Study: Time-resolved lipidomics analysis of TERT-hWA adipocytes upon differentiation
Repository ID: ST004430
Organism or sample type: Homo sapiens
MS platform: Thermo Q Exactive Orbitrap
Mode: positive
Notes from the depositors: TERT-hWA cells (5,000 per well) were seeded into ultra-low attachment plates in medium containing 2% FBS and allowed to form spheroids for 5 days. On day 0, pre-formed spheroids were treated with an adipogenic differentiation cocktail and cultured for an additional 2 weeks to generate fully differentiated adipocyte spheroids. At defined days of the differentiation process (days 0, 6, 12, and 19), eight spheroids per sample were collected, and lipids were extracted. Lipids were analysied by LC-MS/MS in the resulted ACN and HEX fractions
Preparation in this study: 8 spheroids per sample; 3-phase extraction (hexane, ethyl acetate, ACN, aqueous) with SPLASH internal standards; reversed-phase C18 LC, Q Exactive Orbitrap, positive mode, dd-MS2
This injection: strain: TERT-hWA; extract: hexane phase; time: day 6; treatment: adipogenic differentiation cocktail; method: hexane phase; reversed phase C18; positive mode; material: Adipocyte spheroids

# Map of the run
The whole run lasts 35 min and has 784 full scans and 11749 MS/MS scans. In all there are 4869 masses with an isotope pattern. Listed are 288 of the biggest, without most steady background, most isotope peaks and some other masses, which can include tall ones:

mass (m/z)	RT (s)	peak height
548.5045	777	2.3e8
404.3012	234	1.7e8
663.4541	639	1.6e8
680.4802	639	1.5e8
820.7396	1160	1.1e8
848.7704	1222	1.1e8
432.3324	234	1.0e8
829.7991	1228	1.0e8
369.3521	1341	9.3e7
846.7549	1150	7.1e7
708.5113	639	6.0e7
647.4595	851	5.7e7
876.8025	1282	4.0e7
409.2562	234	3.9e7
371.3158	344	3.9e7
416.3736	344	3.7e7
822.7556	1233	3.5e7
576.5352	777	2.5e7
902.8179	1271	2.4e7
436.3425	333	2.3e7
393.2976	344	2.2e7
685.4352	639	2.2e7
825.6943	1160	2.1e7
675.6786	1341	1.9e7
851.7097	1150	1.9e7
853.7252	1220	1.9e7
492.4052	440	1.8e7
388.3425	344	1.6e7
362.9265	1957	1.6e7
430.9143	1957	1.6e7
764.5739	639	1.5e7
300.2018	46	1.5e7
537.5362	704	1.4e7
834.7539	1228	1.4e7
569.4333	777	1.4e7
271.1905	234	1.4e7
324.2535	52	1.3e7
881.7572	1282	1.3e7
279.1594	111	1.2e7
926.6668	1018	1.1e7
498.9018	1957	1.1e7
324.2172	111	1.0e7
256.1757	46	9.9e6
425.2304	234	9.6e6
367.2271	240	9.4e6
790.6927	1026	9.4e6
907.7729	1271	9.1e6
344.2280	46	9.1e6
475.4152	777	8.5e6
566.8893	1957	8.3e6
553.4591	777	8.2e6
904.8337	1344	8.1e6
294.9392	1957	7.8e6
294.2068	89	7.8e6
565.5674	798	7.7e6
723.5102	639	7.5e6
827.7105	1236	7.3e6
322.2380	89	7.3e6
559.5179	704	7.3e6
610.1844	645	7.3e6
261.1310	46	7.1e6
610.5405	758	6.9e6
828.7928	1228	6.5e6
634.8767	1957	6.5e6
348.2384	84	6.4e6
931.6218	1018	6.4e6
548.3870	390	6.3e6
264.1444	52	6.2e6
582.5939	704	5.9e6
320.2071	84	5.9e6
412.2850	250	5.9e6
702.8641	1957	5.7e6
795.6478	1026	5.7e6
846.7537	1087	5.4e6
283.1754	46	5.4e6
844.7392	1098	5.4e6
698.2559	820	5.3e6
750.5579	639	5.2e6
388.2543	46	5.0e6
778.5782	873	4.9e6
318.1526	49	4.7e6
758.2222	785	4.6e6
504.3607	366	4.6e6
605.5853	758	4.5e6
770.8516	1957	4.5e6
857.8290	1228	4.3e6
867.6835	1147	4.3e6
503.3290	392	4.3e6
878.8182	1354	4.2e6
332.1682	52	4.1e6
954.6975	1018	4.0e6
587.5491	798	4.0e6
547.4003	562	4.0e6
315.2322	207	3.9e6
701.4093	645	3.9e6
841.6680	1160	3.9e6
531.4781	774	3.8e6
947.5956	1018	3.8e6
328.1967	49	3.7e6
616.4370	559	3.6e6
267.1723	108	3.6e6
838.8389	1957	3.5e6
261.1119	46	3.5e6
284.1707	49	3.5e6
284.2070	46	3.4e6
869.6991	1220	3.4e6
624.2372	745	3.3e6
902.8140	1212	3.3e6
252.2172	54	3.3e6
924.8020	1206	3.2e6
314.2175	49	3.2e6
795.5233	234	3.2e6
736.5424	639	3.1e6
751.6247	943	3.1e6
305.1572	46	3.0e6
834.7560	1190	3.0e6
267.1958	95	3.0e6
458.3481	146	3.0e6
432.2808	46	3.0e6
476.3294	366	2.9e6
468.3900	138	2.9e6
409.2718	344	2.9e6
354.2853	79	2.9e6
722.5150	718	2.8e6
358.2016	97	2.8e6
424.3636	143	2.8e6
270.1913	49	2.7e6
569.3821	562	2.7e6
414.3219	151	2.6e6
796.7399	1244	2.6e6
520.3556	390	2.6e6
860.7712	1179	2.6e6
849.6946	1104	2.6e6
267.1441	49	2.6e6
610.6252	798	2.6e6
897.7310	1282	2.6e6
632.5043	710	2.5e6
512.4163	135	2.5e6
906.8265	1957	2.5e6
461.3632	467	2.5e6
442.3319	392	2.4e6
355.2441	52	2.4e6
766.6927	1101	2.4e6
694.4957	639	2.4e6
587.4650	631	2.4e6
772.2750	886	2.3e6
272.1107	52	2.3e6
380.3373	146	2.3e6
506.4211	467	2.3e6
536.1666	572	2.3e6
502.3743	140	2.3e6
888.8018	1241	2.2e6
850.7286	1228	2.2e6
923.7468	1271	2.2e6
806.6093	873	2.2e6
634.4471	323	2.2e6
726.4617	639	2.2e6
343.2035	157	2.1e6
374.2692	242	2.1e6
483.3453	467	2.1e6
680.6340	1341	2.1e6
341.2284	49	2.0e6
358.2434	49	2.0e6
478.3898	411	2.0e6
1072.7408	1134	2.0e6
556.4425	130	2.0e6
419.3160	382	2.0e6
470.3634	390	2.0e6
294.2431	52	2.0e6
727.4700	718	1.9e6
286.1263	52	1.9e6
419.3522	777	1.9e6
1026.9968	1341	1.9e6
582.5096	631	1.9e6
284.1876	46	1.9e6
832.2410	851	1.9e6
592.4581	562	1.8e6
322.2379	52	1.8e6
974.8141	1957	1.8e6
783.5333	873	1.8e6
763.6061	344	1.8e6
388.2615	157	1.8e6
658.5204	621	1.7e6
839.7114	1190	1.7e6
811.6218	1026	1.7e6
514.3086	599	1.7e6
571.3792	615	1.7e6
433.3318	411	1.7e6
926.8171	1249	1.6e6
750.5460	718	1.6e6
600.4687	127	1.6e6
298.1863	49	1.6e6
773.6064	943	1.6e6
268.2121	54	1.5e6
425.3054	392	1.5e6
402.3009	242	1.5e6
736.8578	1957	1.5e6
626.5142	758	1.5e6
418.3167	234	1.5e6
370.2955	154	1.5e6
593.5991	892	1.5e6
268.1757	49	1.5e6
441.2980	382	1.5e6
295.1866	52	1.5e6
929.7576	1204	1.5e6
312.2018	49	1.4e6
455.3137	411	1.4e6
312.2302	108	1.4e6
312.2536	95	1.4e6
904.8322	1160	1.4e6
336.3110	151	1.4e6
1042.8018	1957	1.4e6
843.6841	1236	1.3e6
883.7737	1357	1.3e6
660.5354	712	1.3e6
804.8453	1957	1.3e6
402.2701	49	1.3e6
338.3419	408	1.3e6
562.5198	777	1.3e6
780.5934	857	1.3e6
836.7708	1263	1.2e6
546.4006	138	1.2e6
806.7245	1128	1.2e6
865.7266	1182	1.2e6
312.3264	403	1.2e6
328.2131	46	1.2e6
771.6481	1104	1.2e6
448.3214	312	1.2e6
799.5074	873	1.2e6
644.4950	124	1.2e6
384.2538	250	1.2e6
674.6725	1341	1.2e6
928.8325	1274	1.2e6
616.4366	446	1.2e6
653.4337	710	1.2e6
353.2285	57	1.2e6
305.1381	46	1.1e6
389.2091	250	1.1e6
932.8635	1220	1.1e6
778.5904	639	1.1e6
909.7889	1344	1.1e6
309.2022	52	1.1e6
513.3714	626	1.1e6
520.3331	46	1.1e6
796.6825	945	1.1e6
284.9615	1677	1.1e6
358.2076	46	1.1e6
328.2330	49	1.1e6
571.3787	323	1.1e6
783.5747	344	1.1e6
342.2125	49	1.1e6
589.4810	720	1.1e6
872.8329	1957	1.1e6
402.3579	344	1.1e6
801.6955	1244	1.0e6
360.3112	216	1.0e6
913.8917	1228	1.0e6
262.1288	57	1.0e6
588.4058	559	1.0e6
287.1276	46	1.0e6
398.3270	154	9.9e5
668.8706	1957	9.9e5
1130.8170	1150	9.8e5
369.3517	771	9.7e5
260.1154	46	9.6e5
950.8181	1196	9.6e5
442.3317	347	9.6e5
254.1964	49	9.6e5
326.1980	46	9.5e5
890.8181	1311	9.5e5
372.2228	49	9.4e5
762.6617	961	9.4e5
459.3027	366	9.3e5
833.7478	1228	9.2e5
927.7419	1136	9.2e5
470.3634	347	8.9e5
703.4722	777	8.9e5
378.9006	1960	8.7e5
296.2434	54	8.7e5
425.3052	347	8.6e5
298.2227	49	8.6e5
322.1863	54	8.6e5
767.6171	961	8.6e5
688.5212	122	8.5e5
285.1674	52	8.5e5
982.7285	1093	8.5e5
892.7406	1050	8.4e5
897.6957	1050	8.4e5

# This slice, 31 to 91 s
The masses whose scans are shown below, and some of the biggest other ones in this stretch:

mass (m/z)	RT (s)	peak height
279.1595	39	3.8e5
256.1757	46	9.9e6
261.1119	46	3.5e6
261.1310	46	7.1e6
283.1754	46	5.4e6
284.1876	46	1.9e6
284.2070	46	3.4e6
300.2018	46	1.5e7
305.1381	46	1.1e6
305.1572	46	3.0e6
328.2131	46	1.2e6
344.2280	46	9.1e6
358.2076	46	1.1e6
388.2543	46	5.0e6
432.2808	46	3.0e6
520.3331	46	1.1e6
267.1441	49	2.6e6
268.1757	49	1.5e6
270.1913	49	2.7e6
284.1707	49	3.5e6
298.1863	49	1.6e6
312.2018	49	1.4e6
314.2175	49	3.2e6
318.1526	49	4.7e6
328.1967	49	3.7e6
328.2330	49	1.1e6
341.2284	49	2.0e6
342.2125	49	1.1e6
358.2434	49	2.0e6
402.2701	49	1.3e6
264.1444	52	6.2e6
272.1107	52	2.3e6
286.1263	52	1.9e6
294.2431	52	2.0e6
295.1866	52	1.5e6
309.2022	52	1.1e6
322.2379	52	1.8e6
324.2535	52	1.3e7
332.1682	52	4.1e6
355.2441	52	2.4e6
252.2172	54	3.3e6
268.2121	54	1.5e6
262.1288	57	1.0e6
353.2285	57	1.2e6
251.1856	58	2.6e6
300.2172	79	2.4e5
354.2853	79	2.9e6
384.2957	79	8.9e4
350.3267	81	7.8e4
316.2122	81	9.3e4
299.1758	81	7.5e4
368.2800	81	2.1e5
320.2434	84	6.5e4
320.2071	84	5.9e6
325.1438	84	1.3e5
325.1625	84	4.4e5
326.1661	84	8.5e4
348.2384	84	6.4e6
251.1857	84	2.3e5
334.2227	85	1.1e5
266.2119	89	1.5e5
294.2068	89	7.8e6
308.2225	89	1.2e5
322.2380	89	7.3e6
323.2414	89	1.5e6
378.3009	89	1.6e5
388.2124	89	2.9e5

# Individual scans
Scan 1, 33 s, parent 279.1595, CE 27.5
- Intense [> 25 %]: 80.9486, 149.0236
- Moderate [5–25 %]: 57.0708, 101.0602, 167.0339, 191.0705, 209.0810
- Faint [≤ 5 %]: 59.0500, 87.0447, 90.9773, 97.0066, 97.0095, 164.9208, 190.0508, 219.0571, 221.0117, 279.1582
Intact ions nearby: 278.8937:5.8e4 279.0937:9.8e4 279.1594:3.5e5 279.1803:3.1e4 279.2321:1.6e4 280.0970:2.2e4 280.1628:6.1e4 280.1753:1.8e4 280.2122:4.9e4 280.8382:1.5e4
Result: Ion C16H23O4+, likely [M+H]+ of C16H22O4; structure open. (p = 0.94).
Fragment ions:
- 57.0708 = C4H9+
- 101.0602 = C5H9O2+ loss of C11H14O2
- 149.0236 = C8H5O3+ loss of C8H18O
- 167.0339 = C8H7O4+ loss of C8H16
- 191.0705 = C11H11O3+ loss of C5H12O
- 209.0810 = C11H13O4+ loss of C5H10
- 279.1582 = C16H23O4+ precursor
Possible structures for C16H22O4 [M+H]+ (probability):
- 2-O-pentan-2-yl 1-O-propyl benzene-1,2-dicarboxylate, CCCOC(=O)c1ccccc1C(=O)OC(C)CCC: 0.06
- Dibutyl phthalate, CCCCOC(=O)c1ccccc1C(=O)OCCCC: 0.04
- Diisobutyl phthalate, CC(C)COC(=O)c1ccccc1C(=O)OCC(C)C: 0.03
- not listed: 0.87

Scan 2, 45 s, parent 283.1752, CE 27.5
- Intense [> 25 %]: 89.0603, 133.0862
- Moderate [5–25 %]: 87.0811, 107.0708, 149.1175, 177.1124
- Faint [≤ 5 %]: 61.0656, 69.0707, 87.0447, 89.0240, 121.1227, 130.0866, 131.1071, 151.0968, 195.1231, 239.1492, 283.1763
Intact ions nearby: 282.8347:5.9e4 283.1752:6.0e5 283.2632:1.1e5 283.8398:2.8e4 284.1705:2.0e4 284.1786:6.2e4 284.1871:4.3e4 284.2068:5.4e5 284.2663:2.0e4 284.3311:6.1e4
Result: Putatively Hexaethylene glycol (C12H26O7, [M+H]+): OCCOCCOCCOCCOCCOCCO. Compound class: Organic oxygen compounds / Organooxygen compounds.
Fragment ions:
- 87.0447 = C4H7O2+
- 89.0603 = C4H9O2+ (*CCOCCO)
- 133.0862 = C6H13O3+ (*CCOCCOCCO)
- 151.0968 = C6H15O4+ (*OCCOCCOCCO)
- 177.1124 = C8H17O4+ (*CCOCCOCCOCCO)
- 195.1231 = C8H19O5+ (*OCCOCCOCCOCCO)
- 239.1492 = C10H23O6+ loss of C2H4O
- 283.1763 = C12H27O7+ precursor

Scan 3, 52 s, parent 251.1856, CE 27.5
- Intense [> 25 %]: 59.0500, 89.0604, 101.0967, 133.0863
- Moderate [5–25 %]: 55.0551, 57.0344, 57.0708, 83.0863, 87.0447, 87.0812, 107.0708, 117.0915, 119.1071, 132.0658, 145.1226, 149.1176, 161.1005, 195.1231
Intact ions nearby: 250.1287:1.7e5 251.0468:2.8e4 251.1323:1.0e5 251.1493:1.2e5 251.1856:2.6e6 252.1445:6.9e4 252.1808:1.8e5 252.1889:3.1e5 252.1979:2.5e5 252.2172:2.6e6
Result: Ion C12H27O5+, likely [M+H]+ of C12H26O5; structure open. (p = 0.99). Likely class: Organooxygen compounds.
Fragment ions:
- 55.0551 = C4H7+
- 57.0344 = C3H5O+
- 57.0708 = C4H9+ loss of C8H18O5
- 59.0500 = C3H7O+ loss of C9H20O4
- 83.0863 = C6H11+
- 87.0447 = C4H7O2+
- 87.0812 = C5H11O+ loss of C7H16O4
- 89.0604 = C4H9O2+ loss of C8H18O3
- 101.0967 = C6H13O+ loss of C6H14O4
- 107.0708 = C4H11O3+ loss of C8H16O2
- 117.0915 = C6H13O2+ loss of C6H14O3
- 119.1071 = C6H15O2+ loss of C6H12O3
- 133.0863 = C6H13O3+ loss of C6H14O2
- 145.1226 = C8H17O2+ loss of C4H10O3
- 149.1176 = C7H17O3+ loss of C5H10O2
- 195.1231 = C8H19O5+ loss of C4H8
Possible structures for C12H26O5 [M+H]+ (probability):
- Tetraethyleneglycol monobutyl ether, CCCCOCCOCCOCCOCCO: 0.24
- not listed: 0.76

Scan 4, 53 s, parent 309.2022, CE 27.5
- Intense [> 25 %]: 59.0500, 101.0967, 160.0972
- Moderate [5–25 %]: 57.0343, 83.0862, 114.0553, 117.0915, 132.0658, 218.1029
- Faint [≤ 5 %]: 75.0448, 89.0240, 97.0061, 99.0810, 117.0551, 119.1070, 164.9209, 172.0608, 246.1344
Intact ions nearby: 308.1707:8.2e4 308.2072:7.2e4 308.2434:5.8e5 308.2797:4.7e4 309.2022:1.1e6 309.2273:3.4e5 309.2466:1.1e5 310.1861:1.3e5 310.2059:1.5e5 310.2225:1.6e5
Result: Ion formula probably C13H29N2O6+. This ion alone may not settle the call. (p = 0.88).
Fragment ions:
- 57.0343 = C3H5O+
- 59.0500 = C3H7O+
- 83.0862 = C6H11+
- 89.0240 = C3H5O3+
- 99.0810 = C6H11O+
- 101.0967 = C6H13O+
- 114.0553 = C5H8NO2+
- 117.0551 = C5H9O3+ loss of C8H20N2O3
- 117.0915 = C6H13O2+ loss of C7H16N2O4
- 119.1070 = C6H15O2+ loss of C7H14N2O4
- 132.0658 = C5H10NO3+ loss of C8H19NO3
- 160.0972 = C7H14NO3+ loss of C6H15NO3
- 246.1344 = C11H20NO5+

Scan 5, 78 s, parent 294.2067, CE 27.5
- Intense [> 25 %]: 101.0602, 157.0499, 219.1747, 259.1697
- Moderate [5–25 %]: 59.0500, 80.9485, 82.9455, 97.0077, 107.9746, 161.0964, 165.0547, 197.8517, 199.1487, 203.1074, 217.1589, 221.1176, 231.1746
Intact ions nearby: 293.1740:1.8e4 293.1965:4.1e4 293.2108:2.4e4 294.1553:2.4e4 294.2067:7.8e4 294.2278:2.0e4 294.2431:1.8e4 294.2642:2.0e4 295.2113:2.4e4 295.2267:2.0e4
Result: Ion C17H28NO3+, likely [M+NH4]+ of C17H24O3; structure open. (p = 0.90).
Fragment ions:
- 59.0500 = C3H7O+
- 101.0602 = C5H9O2+ loss of C12H19NO
- 161.0964 = C11H13O+ loss of C6H15NO2
- 165.0547 = C9H9O3+ loss of C8H19N
- 199.1487 = C15H19+
- 217.1589 = C15H21O+ loss of C2H7NO2
- 219.1747 = C15H23O+ loss of C2H5NO2
- 221.1176 = C13H17O3+ loss of C4H11N
- 231.1746 = C16H23O+ loss of CH5NO2
- 259.1697 = C17H23O2+ loss of H2O + NH3
Possible structures for C17H24O3 [M+NH4]+ (probability):
- 5-(4-tert-butylphenyl)-3,3-dimethyl-5-oxopentanoic acid, CC(C)(CC(=O)O)CC(=O)c1ccc(C(C)(C)C)cc1: 0.15
- 3,5-Di-tert-butyl-4-hydroxycinnamic acid, (E)-, CC(C)(C)c1cc(C=CC(=O)O)cc(C(C)(C)C)c1O: 0.09
- not listed: 0.76

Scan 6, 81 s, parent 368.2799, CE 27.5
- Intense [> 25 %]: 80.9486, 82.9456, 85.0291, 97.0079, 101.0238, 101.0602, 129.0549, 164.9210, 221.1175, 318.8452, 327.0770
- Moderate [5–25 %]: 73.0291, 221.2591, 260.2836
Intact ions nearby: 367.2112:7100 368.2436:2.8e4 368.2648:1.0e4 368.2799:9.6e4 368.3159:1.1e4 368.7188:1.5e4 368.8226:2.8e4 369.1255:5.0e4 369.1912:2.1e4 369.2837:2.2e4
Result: Ion formula probably C21H38NO4+. This ion alone may not settle the call. Some main peaks are unassigned, so the spectrum may be mixed.

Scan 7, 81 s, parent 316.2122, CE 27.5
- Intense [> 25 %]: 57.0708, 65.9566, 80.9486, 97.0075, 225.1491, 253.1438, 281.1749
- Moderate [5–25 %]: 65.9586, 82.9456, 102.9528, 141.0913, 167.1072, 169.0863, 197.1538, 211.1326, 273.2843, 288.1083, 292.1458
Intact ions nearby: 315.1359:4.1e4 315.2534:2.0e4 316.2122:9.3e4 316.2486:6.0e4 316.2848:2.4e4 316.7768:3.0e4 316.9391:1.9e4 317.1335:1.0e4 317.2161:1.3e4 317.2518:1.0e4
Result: Ion C16H30NO5+, likely [M+NH4]+ of C16H26O5; structure open. The spectrum may be mixed.

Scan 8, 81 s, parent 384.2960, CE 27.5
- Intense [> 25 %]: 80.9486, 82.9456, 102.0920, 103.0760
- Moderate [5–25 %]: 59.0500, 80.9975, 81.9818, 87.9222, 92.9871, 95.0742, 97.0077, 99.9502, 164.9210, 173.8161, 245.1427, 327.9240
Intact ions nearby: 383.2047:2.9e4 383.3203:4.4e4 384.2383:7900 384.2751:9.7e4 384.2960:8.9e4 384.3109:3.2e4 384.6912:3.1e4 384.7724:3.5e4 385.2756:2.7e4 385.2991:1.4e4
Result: The ion is C18H42NO7+. A better scan would help confirm this. Some main peaks are unassigned, so the spectrum may be mixed. The spectrum may be mixed.

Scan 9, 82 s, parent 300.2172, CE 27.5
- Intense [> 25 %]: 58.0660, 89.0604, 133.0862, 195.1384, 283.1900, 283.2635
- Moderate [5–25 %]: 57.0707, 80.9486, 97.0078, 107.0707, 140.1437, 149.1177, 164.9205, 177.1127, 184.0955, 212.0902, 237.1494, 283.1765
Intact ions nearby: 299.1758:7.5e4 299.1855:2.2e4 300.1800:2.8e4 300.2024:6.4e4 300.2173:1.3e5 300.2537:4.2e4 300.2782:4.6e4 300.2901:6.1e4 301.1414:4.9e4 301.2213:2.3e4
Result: The ion is C16H30NO4+. (p = 0.96).
Fragment ions:
- 57.0707 = C4H9+
- 107.0707 = C4H11O3+ loss of C12H19NO
- 149.1177 = C7H17O3+ loss of C9H13NO
- 195.1384 = C12H19O2+ loss of C4H11NO2
- 237.1494 = C14H21O3+

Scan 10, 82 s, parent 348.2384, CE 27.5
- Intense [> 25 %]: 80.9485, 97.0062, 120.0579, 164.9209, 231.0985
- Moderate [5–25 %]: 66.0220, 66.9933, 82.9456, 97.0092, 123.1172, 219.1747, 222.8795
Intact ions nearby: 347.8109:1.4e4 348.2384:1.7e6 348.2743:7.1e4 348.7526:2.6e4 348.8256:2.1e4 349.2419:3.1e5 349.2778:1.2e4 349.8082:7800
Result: Ion formula probably C17H34NO6+. The call may need more than this one scan. Some main peaks are unassigned, so the spectrum may be mixed.

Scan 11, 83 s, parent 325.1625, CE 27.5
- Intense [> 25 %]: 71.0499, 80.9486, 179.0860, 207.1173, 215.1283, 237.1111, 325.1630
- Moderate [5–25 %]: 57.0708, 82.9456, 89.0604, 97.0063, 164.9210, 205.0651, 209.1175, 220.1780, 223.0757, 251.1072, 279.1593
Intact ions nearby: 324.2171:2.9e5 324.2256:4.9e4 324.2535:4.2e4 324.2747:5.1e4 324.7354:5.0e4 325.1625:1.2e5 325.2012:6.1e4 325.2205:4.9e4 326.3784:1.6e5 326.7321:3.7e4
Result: Likely Tributyrin (C4:0), CCCC(=O)OCC(COC(=O)CCC)OC(=O)CCC (C15H26O6, [M+Na]+). The spectrum may be mixed.

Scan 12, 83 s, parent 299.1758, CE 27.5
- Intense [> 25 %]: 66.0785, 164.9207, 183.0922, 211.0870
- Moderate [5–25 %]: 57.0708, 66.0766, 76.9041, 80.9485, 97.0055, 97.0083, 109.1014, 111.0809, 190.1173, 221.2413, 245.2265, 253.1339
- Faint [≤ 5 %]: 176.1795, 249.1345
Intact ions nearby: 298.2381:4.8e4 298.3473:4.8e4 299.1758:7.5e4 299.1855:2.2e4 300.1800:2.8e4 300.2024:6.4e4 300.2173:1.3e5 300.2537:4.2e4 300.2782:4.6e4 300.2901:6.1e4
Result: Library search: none. No confident formula. Low-mass fragments fit 111.0809 C7H11O+, 109.1014 C8H13+. The spectrum may be mixed.

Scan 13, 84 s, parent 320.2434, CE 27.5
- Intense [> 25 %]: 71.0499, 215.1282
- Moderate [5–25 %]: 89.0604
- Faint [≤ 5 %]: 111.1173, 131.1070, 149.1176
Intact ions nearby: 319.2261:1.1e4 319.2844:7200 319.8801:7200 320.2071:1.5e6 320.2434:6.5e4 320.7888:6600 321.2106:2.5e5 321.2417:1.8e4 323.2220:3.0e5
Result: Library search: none. Formula candidates: C16H34NO5+ 0.36. Low-mass fragments fit 89.0604 C4H9O2+, 71.0499 C4H7O+. The spectrum may be mixed.

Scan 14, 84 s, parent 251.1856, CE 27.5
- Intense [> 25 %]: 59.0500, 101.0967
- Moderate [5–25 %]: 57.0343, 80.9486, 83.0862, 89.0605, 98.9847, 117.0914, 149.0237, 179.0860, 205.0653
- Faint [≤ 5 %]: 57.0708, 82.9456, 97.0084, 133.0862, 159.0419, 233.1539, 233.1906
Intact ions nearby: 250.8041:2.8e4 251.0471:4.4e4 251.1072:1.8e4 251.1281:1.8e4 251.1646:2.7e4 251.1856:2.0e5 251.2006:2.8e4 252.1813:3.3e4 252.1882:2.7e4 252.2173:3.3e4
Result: Ion C12H27O5+, likely [M+H]+ of C12H26O5; structure open. (p = 0.96). Likely class: Organooxygen compounds.
Fragment ions:
- 57.0343 = C3H5O+
- 57.0708 = C4H9+ loss of C8H18O5
- 59.0500 = C3H7O+ loss of C9H20O4
- 83.0862 = C6H11+
- 89.0605 = C4H9O2+ loss of C8H18O3
- 101.0967 = C6H13O+ loss of C6H14O4
- 117.0914 = C6H13O2+ loss of C6H14O3
Possible structures for C12H26O5 [M+H]+ (probability):
- Tetrapropylene glycol, CC(O)COC(C)COC(C)COC(C)CO: 0.31
- 1-[2-[2-(2-hydroxypropoxy)propoxy]propoxy]propan-2-ol, CC(O)COCC(C)OCC(C)OCC(C)O: 0.06
- 3-[3-[3-(3-hydroxypropoxy)propoxy]propoxy]propan-1-ol, OCCCOCCCOCCCOCCCO: 0.05
- CC(O)COC(C)COCC(C)OCC(C)O: 0.03
- not listed: 0.55

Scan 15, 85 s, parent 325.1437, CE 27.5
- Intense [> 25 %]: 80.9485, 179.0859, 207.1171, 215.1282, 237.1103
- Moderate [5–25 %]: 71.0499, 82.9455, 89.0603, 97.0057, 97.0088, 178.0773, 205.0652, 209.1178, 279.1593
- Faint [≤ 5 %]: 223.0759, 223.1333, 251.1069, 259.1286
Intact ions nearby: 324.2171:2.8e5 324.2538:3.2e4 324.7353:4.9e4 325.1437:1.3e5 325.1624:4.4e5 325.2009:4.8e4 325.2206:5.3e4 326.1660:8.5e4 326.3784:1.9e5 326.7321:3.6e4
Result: Ion C20H21O4+, likely [M+H]+ of C20H20O4; structure open. (p = 0.85) The spectrum may be mixed.
Fragment ions:
- 71.0499 = C4H7O+
- 179.0859 = C14H11+ loss of C6H10O4
- 205.0652 = C15H9O+ loss of C5H12O3
- 207.1171 = C16H15+ loss of C4H6O4
- 209.1178 = C12H17O3+ loss of C8H4O
- 223.0759 = C15H11O2+ loss of C5H10O2
- 251.1069 = C17H15O2+ loss of C3H6O2

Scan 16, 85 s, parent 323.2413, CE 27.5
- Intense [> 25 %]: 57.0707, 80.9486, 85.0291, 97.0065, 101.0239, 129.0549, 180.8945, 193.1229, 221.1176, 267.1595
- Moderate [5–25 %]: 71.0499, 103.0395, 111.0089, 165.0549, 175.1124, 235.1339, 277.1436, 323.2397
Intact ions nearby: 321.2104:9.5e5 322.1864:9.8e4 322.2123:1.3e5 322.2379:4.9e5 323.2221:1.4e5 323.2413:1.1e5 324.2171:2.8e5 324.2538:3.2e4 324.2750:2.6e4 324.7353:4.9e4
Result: Ion formula probably C19H32NO3+. What was isolated is the M+1 isotope of that ion. (p = 0.53) The spectrum may be mixed.

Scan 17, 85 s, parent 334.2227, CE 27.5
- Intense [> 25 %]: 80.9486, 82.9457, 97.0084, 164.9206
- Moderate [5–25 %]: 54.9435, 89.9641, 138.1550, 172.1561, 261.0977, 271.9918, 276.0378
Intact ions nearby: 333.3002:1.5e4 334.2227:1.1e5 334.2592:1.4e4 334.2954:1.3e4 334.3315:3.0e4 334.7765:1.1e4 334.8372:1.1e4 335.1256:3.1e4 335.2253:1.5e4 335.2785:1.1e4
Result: The ion is C16H32NO6+. This ion alone may not settle the call. Some main peaks are unassigned, so the spectrum may be mixed.

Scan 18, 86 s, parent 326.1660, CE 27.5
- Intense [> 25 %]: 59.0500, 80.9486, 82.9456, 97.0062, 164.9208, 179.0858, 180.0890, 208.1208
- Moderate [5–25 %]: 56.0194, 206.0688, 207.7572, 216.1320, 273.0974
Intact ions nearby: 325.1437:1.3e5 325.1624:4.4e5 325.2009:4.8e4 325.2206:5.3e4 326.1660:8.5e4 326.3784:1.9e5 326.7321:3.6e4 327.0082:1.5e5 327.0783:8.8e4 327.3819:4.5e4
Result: The ion is C15H26NaO6+. What was isolated is the M+1 isotope of that ion. The spectrum may be mixed.

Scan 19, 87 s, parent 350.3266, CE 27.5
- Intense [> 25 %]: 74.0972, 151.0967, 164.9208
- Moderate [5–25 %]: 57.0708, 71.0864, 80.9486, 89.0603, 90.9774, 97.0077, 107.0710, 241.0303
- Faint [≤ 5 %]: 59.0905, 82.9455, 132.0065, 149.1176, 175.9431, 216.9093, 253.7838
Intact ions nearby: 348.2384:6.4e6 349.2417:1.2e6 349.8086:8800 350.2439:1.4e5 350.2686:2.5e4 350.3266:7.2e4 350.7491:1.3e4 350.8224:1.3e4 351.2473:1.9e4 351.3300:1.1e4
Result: Ion formula probably C19H44NO4+. (p = 0.88) The spectrum may be mixed.
Fragment ions:
- 57.0708 = C4H9+
- 71.0864 = C5H11+
- 107.0710 = C4H11O3+
- 151.0967 = C6H15O4+ loss of C13H29N

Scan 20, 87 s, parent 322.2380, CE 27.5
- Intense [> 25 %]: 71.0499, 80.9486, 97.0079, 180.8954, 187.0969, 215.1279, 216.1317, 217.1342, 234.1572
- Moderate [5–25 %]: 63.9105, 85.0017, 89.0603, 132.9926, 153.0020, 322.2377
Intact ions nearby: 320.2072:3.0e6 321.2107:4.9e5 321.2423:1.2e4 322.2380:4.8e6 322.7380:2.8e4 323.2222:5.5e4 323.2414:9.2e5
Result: Ion formula probably C19H32NO3+. Some main peaks are unassigned, so the spectrum may be mixed.

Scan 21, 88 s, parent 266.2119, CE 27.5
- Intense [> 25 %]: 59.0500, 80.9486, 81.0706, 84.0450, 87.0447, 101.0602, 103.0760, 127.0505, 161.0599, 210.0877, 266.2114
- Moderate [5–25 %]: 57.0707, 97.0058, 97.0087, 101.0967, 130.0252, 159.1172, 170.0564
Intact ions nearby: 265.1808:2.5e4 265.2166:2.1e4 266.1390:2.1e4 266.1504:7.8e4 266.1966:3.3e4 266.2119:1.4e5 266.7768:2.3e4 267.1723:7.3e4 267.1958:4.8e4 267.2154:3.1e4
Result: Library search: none. No confident formula. Low-mass fragments fit 103.0760 C5H11O2+, 101.0967 C6H13O+, 101.0602 C5H9O2+, 87.0447 C4H7O2+, 84.0450 C4H6NO+, 81.0706 C6H9+. The spectrum may be mixed.

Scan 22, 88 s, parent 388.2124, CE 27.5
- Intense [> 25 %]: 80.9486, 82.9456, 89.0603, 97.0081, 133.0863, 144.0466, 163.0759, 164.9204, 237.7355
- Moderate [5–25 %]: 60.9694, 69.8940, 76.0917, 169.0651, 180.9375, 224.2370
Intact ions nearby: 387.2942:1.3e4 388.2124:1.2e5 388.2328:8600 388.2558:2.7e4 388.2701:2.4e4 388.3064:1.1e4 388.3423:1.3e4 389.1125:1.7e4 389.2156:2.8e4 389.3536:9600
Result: Ion formula probably C22H30NO5+. The call may need more than this one scan. Some main peaks are unassigned, so the spectrum may be mixed.

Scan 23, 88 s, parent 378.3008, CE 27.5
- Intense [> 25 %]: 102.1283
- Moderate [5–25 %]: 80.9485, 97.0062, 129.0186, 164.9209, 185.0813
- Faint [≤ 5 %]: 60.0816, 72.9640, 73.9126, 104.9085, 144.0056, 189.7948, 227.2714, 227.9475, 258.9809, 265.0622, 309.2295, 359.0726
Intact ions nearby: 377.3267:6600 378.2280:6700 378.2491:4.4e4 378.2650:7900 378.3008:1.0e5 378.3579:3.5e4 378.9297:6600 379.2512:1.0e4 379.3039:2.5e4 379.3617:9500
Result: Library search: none. Formula candidates: C23H40NO3+ 0.11. Low-mass fragments fit 102.1283 C6H16N+.

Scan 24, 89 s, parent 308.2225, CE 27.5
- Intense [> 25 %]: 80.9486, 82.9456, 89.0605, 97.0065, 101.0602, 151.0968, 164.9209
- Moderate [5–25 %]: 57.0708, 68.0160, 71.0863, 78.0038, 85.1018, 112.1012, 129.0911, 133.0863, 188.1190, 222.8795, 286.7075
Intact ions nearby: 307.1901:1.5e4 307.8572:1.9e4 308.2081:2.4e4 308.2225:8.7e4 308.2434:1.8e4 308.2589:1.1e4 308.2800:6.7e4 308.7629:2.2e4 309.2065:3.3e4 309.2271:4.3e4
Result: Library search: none. No confident formula. Low-mass fragments fit 133.0863 C6H13O3+, 129.0911 C7H13O2+, 101.0602 C5H9O2+, 89.0605 C4H9O2+, 85.1018 C6H13+, 71.0863 C5H11+. The spectrum may be mixed.

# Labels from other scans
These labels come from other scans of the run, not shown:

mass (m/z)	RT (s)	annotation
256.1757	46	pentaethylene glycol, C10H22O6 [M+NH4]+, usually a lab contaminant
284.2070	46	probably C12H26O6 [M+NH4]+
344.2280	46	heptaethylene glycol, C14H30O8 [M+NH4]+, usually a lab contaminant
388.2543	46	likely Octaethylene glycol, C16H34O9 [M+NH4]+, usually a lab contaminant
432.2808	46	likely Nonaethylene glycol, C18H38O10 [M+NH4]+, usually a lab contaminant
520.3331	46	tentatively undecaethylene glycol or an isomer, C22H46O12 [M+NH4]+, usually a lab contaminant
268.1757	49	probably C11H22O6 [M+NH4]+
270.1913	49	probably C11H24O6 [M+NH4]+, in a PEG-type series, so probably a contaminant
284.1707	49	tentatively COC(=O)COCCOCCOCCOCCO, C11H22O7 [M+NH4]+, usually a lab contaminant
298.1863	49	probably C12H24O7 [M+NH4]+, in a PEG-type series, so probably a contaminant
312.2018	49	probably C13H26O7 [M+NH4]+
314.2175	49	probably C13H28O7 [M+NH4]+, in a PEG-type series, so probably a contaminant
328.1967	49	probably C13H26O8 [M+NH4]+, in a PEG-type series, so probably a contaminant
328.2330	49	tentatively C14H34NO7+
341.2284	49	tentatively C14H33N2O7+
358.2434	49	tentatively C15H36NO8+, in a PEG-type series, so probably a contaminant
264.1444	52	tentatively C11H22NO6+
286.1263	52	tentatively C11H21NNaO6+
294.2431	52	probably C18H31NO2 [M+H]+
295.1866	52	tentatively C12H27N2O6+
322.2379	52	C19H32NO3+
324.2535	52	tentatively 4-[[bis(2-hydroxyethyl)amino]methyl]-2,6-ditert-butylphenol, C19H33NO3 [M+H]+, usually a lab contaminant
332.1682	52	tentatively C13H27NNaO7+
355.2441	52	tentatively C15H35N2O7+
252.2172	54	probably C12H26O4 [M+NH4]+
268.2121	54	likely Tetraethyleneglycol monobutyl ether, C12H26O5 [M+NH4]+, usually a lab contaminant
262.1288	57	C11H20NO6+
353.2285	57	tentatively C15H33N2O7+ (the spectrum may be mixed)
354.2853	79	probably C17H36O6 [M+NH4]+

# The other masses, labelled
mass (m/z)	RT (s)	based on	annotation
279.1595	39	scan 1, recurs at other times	probably C16H22O4 [M+H]+ (perhaps background, or a peak's tail)
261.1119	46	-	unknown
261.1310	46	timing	probably [M+Na]+ of the molecule that gives 256.1757 (pentaethylene glycol), usually a lab contaminant
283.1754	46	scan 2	putatively Hexaethylene glycol, C12H26O7 [M+H]+, usually a lab contaminant
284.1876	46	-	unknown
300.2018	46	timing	probably [M+NH4]+ of the molecule that gives 283.1754 (putatively Hexaethylene glycol), usually a lab contaminant
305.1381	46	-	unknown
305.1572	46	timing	probably [M+Na]+ of the molecule that gives 283.1754 (putatively Hexaethylene glycol), usually a lab contaminant
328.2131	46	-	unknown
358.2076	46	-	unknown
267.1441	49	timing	probably [M+H]+ of the molecule that gives 284.1707 (tentatively COC(=O)COCCOCCOCCOCCO), usually a lab contaminant
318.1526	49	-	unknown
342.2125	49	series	likely a PEG-type polymer or detergent, in a series with steps of C2H4O
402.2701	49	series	likely a PEG-type polymer or detergent, in a series with steps of C2H4O
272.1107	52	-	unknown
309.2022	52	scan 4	tentatively C13H29N2O6+
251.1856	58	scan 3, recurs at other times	probably C12H26O5 [M+H]+ (perhaps background, or a peak's tail)
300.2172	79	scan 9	C16H30NO4+
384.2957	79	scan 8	probably C18H42NO7+ (the spectrum may be mixed)
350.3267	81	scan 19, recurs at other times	tentatively C19H44NO4+ (the spectrum may be mixed) (perhaps background, or a peak's tail)
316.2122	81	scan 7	probably C16H26O5 [M+NH4]+ (the spectrum may be mixed)
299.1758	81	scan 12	unknown
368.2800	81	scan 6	tentatively C21H38NO4+ (the spectrum may be mixed)
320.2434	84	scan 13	unknown
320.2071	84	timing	probably [M+NH4]+ of the molecule that gives 325.1625 (likely Tributyrin (C4:0))
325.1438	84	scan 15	probably C20H20O4 [M+H]+ (the spectrum may be mixed)
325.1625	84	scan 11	likely Tributyrin (C4:0), C15H26O6 [M+Na]+ (the spectrum may be mixed)
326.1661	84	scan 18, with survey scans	probably an isotope peak of 325.1625
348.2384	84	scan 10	tentatively C17H34NO6+ (the spectrum may be mixed)
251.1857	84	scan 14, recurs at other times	probably C12H26O5 [M+H]+ (perhaps background, or a peak's tail)
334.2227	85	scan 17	probably C16H32NO6+ (the spectrum may be mixed)
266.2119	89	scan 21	unknown
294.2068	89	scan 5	probably C17H24O3 [M+NH4]+
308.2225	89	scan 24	unknown
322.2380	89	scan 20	tentatively C19H32NO3+ (the spectrum may be mixed)
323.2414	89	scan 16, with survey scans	probably an isotope peak of 322.2380
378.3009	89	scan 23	unknown
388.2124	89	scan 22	tentatively C22H30NO5+ (the spectrum may be mixed)

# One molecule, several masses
- At 46 s, 3 masses probably come from one molecule, putatively Hexaethylene glycol (C12H26O7), usually a lab contaminant: 283.1754 [M+H]+, 305.1572 [M+Na]+ and 300.2018 [M+NH4]+.
- At 46 s, 2 masses probably come from one molecule, pentaethylene glycol (C10H22O6), usually a lab contaminant: 256.1757 [M+NH4]+ and 261.1310 [M+Na]+.
- At 49 s, 2 masses probably come from one molecule, tentatively COC(=O)COCCOCCOCCOCCO (C11H22O7), usually a lab contaminant: 284.1707 [M+NH4]+ and 267.1441 [M+H]+.
- At 84 s, 2 masses probably come from one molecule, likely Tributyrin (C4:0) (C15H26O6): 325.1625 [M+Na]+ and 320.2071 [M+NH4]+.